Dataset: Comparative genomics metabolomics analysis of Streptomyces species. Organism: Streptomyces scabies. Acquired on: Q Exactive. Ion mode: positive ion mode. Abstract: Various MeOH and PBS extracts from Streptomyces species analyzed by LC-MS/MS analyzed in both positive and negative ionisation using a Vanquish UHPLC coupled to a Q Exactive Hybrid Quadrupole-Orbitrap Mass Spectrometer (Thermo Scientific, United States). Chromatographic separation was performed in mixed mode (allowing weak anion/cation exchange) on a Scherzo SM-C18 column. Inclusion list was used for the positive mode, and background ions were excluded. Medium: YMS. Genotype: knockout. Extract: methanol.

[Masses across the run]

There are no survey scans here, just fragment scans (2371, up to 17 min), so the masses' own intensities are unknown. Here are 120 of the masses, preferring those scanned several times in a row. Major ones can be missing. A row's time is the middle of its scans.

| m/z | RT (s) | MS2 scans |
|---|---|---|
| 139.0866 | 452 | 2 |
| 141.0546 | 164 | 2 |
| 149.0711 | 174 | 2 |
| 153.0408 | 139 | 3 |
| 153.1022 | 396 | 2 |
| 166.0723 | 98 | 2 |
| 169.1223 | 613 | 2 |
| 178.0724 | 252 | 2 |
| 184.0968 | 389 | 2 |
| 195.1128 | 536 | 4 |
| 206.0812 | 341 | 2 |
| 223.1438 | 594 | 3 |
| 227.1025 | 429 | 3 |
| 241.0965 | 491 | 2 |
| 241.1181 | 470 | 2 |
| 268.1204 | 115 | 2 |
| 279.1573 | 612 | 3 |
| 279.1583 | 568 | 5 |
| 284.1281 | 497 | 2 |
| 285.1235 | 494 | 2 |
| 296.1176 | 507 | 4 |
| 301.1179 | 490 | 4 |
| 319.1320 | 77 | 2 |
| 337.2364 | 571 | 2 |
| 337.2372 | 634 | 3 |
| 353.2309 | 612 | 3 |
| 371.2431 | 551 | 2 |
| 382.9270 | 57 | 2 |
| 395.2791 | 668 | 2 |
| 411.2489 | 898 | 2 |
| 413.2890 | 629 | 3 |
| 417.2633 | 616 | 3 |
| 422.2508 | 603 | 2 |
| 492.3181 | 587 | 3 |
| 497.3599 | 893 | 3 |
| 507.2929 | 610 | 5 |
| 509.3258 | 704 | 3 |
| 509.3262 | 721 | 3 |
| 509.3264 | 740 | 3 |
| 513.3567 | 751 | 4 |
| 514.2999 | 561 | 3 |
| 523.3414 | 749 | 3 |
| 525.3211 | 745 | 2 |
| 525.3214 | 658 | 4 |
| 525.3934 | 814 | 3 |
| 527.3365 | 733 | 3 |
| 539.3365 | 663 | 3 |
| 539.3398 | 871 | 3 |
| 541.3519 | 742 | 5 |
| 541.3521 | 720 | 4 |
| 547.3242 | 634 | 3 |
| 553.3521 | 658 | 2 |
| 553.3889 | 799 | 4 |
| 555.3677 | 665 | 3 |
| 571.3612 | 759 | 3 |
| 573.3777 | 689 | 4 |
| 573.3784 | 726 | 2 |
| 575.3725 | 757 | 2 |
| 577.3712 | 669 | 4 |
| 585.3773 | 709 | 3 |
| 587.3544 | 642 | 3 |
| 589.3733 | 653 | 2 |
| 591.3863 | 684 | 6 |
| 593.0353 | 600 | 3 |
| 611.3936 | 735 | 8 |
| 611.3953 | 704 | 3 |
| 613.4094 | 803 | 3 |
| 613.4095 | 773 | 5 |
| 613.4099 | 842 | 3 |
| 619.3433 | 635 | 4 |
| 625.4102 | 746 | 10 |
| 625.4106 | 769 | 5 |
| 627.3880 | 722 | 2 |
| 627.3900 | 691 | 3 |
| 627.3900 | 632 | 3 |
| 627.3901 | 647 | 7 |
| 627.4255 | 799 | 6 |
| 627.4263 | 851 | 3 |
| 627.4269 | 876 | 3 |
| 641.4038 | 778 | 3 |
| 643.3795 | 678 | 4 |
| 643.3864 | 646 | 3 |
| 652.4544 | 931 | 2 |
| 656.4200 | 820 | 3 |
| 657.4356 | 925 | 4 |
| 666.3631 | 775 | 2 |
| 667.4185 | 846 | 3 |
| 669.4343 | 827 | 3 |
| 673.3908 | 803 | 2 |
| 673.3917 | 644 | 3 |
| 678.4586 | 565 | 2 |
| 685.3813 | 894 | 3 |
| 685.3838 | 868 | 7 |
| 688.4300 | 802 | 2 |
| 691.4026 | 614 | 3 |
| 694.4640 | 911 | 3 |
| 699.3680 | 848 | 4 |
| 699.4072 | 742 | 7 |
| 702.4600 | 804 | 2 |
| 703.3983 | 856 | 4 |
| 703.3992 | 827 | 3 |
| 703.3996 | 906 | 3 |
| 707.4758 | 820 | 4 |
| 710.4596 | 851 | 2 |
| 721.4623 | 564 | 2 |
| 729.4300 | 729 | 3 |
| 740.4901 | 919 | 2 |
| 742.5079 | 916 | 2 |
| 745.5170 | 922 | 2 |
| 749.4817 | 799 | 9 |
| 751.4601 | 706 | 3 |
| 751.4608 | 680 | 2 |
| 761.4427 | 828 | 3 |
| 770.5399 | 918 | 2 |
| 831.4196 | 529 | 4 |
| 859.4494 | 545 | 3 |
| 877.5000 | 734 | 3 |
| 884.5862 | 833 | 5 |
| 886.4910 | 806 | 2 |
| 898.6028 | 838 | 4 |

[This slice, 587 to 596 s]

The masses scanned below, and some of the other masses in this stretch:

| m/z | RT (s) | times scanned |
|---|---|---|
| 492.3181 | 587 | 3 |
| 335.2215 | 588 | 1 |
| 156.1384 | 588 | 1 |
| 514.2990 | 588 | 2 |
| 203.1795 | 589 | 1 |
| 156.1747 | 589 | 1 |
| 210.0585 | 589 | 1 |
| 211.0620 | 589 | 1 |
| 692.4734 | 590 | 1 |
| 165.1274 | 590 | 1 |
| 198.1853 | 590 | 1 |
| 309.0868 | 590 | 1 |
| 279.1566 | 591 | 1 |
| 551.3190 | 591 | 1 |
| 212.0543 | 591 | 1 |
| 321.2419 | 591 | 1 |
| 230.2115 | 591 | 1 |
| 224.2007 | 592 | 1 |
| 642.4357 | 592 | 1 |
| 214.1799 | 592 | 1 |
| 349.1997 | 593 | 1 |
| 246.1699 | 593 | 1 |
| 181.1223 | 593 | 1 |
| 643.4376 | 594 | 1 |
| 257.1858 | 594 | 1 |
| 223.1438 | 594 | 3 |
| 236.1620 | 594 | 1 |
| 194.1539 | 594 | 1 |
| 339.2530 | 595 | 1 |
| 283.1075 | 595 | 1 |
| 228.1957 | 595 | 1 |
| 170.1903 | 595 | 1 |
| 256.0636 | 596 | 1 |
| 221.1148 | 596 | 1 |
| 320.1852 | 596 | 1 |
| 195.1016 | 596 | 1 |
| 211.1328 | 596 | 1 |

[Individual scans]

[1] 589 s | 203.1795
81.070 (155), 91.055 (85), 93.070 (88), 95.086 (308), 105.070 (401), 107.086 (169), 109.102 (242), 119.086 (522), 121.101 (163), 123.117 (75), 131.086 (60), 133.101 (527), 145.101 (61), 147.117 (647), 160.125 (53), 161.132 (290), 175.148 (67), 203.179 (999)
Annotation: Composition C15H23+; not identified further.
Peaks:
  81.070 C6H9+
  91.055 C7H7+
  93.070 C7H9+
  95.086 C7H11+
  105.070 C8H9+
  107.086 C8H11+
  109.102 C8H13+
  119.086 C9H11+
  121.101 C9H13+
  123.117 C9H15+
  131.086 C10H11+
  133.101 C10H13+
  145.101 C11H13+
  147.117 C11H15+
  161.132 C12H17+
  175.148 C13H19+
  203.179 C15H23+ (precursor)

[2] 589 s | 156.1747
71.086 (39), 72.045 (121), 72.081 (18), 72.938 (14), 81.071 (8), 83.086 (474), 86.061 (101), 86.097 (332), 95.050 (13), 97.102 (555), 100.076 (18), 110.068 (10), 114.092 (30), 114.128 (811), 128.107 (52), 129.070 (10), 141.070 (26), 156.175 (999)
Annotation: Composition C10H22N+; not identified further.
Peaks:
  71.086 C5H11+
  83.086 C6H11+
  86.097 C5H12N+
  97.102 C7H13+
  114.128 C7H16N+
  156.175 C10H22N+ (precursor)

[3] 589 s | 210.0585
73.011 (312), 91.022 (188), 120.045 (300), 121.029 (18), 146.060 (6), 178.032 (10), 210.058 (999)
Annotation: [M+H]+ of Aerugine (C10H11NO2S); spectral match. OCC1CSC(c2ccccc2O)=N1.
Peaks:
  73.011 C3H5S+
  91.022 C3H7OS+
  120.045 C7H6NO+
  121.029 C7H5O2+
  146.060 C9H8NO+
  178.032 C9H8NOS+
  210.058 C10H12NO2S+ (precursor)

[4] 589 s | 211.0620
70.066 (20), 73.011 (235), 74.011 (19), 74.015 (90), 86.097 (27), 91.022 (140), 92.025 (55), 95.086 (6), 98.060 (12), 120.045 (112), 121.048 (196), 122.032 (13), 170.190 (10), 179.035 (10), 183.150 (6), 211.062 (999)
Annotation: C10H12NO2S+; most likely C10H11NO2S as [M+H]+. No structure assigned. Likely class: Phenols. What was isolated is the M+1 isotope of that ion.

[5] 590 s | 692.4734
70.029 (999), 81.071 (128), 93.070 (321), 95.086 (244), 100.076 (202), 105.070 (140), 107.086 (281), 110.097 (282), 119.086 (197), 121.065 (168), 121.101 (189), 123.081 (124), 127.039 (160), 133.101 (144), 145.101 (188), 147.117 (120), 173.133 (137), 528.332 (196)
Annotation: Best ion formula, uncertain: C39H66NO9+.
Peaks:
  81.071 C6H9+
  93.070 C7H9+
  95.086 C7H11+
  105.070 C8H9+
  107.086 C8H11+
  119.086 C9H11+
  121.065 C8H9O+
  121.101 C9H13+
  123.081 C8H11O+
  127.039 C6H7O3+
  133.101 C10H13+
  145.101 C11H13+
  147.117 C11H15+
  173.133 C13H17+

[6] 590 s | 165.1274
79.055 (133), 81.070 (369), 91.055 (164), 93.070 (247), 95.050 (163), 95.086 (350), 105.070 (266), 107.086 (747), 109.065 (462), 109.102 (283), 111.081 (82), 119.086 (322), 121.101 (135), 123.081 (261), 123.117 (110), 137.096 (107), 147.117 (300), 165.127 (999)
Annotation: Composition C11H17O+; not identified further.
Peaks:
  79.055 C6H7+
  81.070 C6H9+
  91.055 C7H7+
  93.070 C7H9+
  95.050 C6H7O+
  95.086 C7H11+
  105.070 C8H9+
  107.086 C8H11+
  109.065 C7H9O+
  109.102 C8H13+
  111.081 C7H11O+
  119.086 C9H11+
  121.101 C9H13+
  123.081 C8H11O+
  123.117 C9H15+
  137.096 C9H13O+
  147.117 C11H15+
  165.127 C11H17O+ (precursor)

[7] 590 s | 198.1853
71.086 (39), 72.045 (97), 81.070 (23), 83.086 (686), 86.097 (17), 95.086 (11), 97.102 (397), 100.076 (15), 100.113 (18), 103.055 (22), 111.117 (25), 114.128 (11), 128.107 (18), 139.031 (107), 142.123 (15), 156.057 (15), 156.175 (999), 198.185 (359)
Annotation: C12H24NO+; most likely C12H23NO as [M+H]+. No structure assigned.
Peaks:
  72.045 C3H6NO+
  83.086 C6H11+
  97.102 C7H13+
  156.175 C10H22N+
  198.185 C12H24NO+ (precursor)

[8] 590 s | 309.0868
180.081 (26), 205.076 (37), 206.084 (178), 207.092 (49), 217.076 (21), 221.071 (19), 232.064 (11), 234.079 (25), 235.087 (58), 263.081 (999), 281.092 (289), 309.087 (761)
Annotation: [M+H]+ of C17H12N2O4, probably Flazin, O=C(O)c1cc2c([nH]c3ccccc32)c(-c2ccc(CO)o2)n1. Likely class: Harmala alkaloids.
Ranked candidates for C17H12N2O4 [M+H]+:
  Flazin, O=C(O)c1cc2c([nH]c3ccccc32)c(-c2ccc(CO)o2)n1: 81%
  something else: 19%
Peaks:
  206.084 C14H10N2+•
  207.092 C14H11N2+
  235.087 C15H11N2O+
  263.081 C16H11N2O2+
  281.092 C16H13N2O3+
  309.087 C17H13N2O4+ (precursor)

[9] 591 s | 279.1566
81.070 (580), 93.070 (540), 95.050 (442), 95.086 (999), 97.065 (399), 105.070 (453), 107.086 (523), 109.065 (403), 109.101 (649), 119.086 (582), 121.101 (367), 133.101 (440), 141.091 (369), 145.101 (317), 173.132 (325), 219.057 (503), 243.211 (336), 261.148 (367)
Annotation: C14H24NaO4+; most likely C14H24O4 as [M+Na]+. No structure assigned.
Peaks:
  81.070 C6H9+
  93.070 C7H9+
  95.050 C6H7O+
  95.086 C7H11+
  97.065 C6H9O+
  105.070 C8H9+
  107.086 C8H11+
  109.065 C7H9O+
  109.101 C8H13+
  119.086 C9H11+
  121.101 C9H13+
  133.101 C10H13+
  141.091 C8H13O2+
  145.101 C11H13+
  173.132 C13H17+

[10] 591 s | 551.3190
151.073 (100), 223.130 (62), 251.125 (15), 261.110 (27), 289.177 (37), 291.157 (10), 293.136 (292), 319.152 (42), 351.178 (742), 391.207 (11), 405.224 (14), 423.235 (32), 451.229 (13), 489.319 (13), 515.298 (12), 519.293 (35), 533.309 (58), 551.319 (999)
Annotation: C28H48NaO9+; most likely C28H48O9 as [M+Na]+. No structure assigned.
Peaks:
  151.073 C7H12NaO2+
  223.130 C11H20NaO3+
  289.177 C16H26NaO3+
  293.136 C14H22NaO5+
  319.152 C16H24NaO5+
  351.178 C17H28NaO6+
  423.235 C21H36NaO7+
  519.293 C27H44NaO8+
  533.309 C28H46NaO8+
  551.319 C28H48NaO9+ (precursor)

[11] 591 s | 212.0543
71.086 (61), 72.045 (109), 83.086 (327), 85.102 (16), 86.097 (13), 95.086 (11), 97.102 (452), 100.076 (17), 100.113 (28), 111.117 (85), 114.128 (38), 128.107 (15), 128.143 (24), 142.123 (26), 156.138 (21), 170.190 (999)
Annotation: No confident formula. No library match.

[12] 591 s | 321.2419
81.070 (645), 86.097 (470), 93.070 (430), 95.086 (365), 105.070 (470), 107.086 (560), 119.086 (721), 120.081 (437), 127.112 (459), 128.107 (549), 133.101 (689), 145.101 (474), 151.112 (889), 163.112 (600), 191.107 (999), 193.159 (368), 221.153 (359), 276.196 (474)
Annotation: Fragments with one fitting formula: 163.112 C11H15O+, 151.112 C10H15O+, 145.101 C11H13+, 133.101 C10H13+, 128.107 C7H14NO+, 127.112 C8H15O+, 120.081 C8H10N+, 119.086 C9H11+, 107.086 C8H11+, 105.070 C8H9+, 95.086 C7H11+, 93.070 C7H9+, 86.097 C5H12N+, 81.070 C6H9+. Possible markers: 120.081 (phenylalanine immonium), 86.097 (leucine or isoleucine immonium). No confident formula. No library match.

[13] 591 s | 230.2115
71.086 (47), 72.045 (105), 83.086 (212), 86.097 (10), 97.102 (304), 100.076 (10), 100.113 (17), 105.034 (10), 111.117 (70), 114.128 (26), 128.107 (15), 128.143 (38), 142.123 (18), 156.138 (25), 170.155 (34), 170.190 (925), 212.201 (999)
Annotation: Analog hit: N-(10-hydroxy-10-methylundecyl)acetamide | CC(=O)NCCCCCCCCCC(C)(C)O | [M+H]+ | delta -14.0157 | -CH2. 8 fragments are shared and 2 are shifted. So [M+H]+ of C13H27NO2. Most simply one CH2 fewer (demethylated form or lower homolog), position undetermined.
Peaks:
  71.086 C5H11+
  72.045 C3H6NO+
  83.086 C6H11+
  97.102 C7H13+
  111.117 C8H15+
  128.107 C7H14NO+
  142.123 C8H16NO+
  156.138 C9H18NO+
  170.155 C10H20NO+
  170.190 C11H24N+
  212.201 C13H26NO+

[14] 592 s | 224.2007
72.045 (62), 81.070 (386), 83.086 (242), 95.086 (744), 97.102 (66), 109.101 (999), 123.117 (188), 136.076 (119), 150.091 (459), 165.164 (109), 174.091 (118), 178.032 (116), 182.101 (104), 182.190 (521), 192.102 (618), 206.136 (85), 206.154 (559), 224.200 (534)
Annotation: C14H26NO+; most likely C14H25NO as [M+H]+. No structure assigned.
Peaks:
  72.045 C3H6NO+
  81.070 C6H9+
  83.086 C6H11+
  95.086 C7H11+
  97.102 C7H13+
  109.101 C8H13+
  123.117 C9H15+
  165.164 C12H21+
  182.190 C12H24N+
  224.200 C14H26NO+ (precursor)

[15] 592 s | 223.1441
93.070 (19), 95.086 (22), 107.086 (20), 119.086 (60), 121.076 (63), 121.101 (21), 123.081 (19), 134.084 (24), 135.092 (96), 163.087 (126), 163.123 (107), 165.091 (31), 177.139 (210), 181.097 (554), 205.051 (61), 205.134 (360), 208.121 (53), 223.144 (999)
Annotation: Composition C12H19N2O2+; not identified further.
Peaks:
  95.086 C7H11+
  119.086 C9H11+
  121.076 C7H9N2+
  135.092 C8H11N2+
  163.087 C9H11N2O+
  163.123 C10H15N2+
  177.139 C11H17N2+
  181.097 C9H13N2O2+
  205.134 C12H17N2O+
  223.144 C12H19N2O2+ (precursor)

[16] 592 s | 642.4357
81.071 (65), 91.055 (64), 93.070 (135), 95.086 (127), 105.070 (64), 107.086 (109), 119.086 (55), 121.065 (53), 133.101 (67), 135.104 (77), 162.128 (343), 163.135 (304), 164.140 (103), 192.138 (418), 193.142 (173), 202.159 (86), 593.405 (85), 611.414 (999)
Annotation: Fragments with one fitting formula: 162.128 C11H16N+, 133.101 C10H13+, 121.065 C8H9O+, 119.086 C9H11+, 107.086 C8H11+, 105.070 C8H9+, 95.086 C7H11+, 93.070 C7H9+, 91.055 C7H7+. No confident formula. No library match.

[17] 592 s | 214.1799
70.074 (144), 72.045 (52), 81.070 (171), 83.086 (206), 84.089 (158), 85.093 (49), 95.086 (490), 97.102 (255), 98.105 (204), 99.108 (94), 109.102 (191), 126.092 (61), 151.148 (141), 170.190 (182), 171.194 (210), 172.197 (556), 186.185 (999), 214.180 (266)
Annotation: C12H24NO2+; most likely C12H23NO2 as [M+H]+. No structure assigned.
Peaks:
  72.045 C3H6NO+
  81.070 C6H9+
  83.086 C6H11+
  95.086 C7H11+
  97.102 C7H13+
  109.102 C8H13+
  126.092 C7H12NO+
  151.148 C11H19+
  170.190 C11H24N+
  186.185 C11H24NO+
  214.180 C12H24NO2+ (precursor)

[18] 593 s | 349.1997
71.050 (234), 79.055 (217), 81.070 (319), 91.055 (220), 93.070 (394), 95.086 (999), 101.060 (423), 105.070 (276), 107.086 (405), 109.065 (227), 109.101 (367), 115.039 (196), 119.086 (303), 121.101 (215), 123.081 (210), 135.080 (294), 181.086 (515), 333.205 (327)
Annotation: Best ion formula, uncertain: C20H29O5+. This scan alone may not settle the call.
Peaks:
  71.050 C4H7O+
  79.055 C6H7+
  81.070 C6H9+
  91.055 C7H7+
  93.070 C7H9+
  95.086 C7H11+
  101.060 C5H9O2+
  105.070 C8H9+
  107.086 C8H11+
  109.065 C7H9O+
  109.101 C8H13+
  115.039 C5H7O3+
  119.086 C9H11+
  121.101 C9H13+
  123.081 C8H11O+
  135.080 C9H11O+
  181.086 C10H13O3+

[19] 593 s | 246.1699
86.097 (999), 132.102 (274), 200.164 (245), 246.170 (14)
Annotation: Composition C12H24NO4+; not identified further. Likely class: Carboxylic acids and derivatives.
Peaks:
  86.097 C5H12N+
  132.102 C6H14NO2+
  200.164 C11H22NO2+
  246.170 C12H24NO4+ (precursor)

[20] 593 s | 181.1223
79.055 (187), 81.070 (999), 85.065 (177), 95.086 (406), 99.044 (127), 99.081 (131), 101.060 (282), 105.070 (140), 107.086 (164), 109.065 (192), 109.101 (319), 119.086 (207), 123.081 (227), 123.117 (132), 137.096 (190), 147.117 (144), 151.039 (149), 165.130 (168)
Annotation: C11H17O2+; most likely C11H16O2 as [M+H]+. No structure assigned.
Peaks:
  79.055 C6H7+
  81.070 C6H9+
  85.065 C5H9O+
  95.086 C7H11+
  99.044 C5H7O2+
  99.081 C6H11O+
  101.060 C5H9O2+
  105.070 C8H9+
  107.086 C8H11+
  109.065 C7H9O+
  109.101 C8H13+
  119.086 C9H11+
  123.081 C8H11O+
  123.117 C9H15+
  137.096 C9H13O+

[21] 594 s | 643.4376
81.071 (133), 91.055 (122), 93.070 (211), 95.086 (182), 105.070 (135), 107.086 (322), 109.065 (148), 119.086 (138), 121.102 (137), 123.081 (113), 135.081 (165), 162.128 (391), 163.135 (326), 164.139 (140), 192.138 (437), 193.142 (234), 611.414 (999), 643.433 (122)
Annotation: Fragments with one fitting formula: 162.128 C11H16N+, 135.081 C9H11O+, 123.081 C8H11O+, 121.102 C9H13+, 119.086 C9H11+, 109.065 C7H9O+, 107.086 C8H11+, 105.070 C8H9+, 95.086 C7H11+, 93.070 C7H9+, 91.055 C7H7+. No confident formula. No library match.

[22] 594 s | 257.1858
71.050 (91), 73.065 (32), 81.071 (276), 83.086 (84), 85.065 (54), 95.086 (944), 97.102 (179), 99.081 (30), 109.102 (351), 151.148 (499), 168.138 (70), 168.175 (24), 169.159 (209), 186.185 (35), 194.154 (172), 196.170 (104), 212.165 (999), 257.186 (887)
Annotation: C13H25N2O3+; most likely C13H24N2O3 as [M+H]+. No structure assigned.
Peaks:
  71.050 C4H7O+
  81.071 C6H9+
  83.086 C6H11+
  85.065 C5H9O+
  95.086 C7H11+
  97.102 C7H13+
  109.102 C8H13+
  151.148 C11H19+
  168.138 C10H18NO+
  169.159 C11H21O+
  194.154 C12H20NO+
  196.170 C12H22NO+
  212.165 C12H22NO2+
  257.186 C13H25N2O3+ (precursor)

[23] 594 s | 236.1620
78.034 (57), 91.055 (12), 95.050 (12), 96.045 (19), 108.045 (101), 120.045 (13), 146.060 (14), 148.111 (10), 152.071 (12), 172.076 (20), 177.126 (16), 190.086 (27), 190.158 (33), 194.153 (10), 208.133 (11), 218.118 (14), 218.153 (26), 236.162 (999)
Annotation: Comes out with scan 17, and the two masses fit one molecule, C12H23NO2, as [M+H]+ there and [M+Na]+ here. That would make the ion C12H23NNaO2+.

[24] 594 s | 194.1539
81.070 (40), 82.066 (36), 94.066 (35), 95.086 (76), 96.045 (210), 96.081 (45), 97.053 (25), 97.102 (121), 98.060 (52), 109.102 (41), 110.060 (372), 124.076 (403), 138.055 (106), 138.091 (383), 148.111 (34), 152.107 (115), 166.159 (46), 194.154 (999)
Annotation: Composition C12H20NO+; not identified further.
Peaks:
  81.070 C6H9+
  82.066 C5H8N+
  94.066 C6H8N+
  95.086 C7H11+
  96.045 C5H6NO+
  96.081 C6H10N+
  97.102 C7H13+
  98.060 C5H8NO+
  109.102 C8H13+
  110.060 C6H8NO+
  124.076 C7H10NO+
  138.091 C8H12NO+
  152.107 C9H14NO+
  166.159 C11H20N+
  194.154 C12H20NO+ (precursor)

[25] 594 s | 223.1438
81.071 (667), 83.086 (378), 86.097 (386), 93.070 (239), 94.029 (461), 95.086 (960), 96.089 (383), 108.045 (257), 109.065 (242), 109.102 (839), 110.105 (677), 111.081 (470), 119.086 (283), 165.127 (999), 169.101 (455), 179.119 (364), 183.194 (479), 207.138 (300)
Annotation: Composition C12H19N2O2+; not identified further. This scan alone may not settle the call.
Peaks:
  81.071 C6H9+
  83.086 C6H11+
  86.097 C5H12N+
  93.070 C7H9+
  94.029 C5H4NO+
  95.086 C7H11+
  108.045 C6H6NO+
  109.065 C7H9O+
  109.102 C8H13+
  111.081 C7H11O+
  119.086 C9H11+
  165.127 C11H17O+
  179.119 C10H15N2O+

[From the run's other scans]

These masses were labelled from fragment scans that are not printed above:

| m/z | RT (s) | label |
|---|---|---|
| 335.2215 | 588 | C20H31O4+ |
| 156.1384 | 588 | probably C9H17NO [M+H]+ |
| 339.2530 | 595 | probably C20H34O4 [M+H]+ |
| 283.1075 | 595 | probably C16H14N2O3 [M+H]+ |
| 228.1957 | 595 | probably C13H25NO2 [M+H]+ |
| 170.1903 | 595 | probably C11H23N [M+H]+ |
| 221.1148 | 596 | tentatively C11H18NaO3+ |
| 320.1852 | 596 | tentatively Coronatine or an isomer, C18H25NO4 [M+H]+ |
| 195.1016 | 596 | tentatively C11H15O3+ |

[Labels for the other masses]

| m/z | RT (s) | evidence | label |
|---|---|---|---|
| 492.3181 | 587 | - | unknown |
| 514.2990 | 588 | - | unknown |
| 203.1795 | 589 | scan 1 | C15H23+ |
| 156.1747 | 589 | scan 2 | C10H22N+ |
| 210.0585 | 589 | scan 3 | putatively Aerugine, C10H11NO2S [M+H]+ |
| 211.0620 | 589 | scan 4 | perhaps an isotope peak of C10H12NO2S+ |
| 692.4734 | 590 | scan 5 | tentatively C39H66NO9+ |
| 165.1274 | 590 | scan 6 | C11H17O+ |
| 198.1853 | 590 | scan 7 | probably C12H23NO [M+H]+ |
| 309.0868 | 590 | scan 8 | likely Flazin, C17H12N2O4 [M+H]+ |
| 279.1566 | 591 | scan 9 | probably C14H24O4 [M+Na]+ |
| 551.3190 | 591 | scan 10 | probably C28H48O9 [M+Na]+ |
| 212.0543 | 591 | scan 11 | unknown |
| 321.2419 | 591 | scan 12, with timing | probably [M+H-H2O]+ of the molecule that gives 339.2530 (C20H34O4) |
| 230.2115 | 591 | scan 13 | probably C13H27NO2 [M+H]+ |
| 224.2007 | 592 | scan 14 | probably C14H25NO [M+H]+ |
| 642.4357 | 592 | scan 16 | unknown |
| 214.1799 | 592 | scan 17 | probably C12H23NO2 [M+H]+ |
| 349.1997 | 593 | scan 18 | tentatively C20H29O5+ |
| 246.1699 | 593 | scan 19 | C12H24NO4+ |
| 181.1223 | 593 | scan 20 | probably C11H16O2 [M+H]+ |
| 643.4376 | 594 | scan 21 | unknown |
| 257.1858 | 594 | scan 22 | probably C13H24N2O3 [M+H]+ |
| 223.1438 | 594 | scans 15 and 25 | C12H19N2O2+ |
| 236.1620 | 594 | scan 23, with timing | probably [M+Na]+ of the molecule that gives 214.1799 (C12H23NO2) |
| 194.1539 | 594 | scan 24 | C12H20NO+ |
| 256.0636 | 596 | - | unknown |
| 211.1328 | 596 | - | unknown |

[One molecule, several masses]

- At 592 s, 2 masses probably come from one molecule, C12H23NO2: 214.1799 [M+H]+ and 236.1620 [M+Na]+.
- At 595 s, 2 masses probably come from one molecule, C20H34O4: 339.2530 [M+H]+ and 321.2419 [M+H-H2O]+.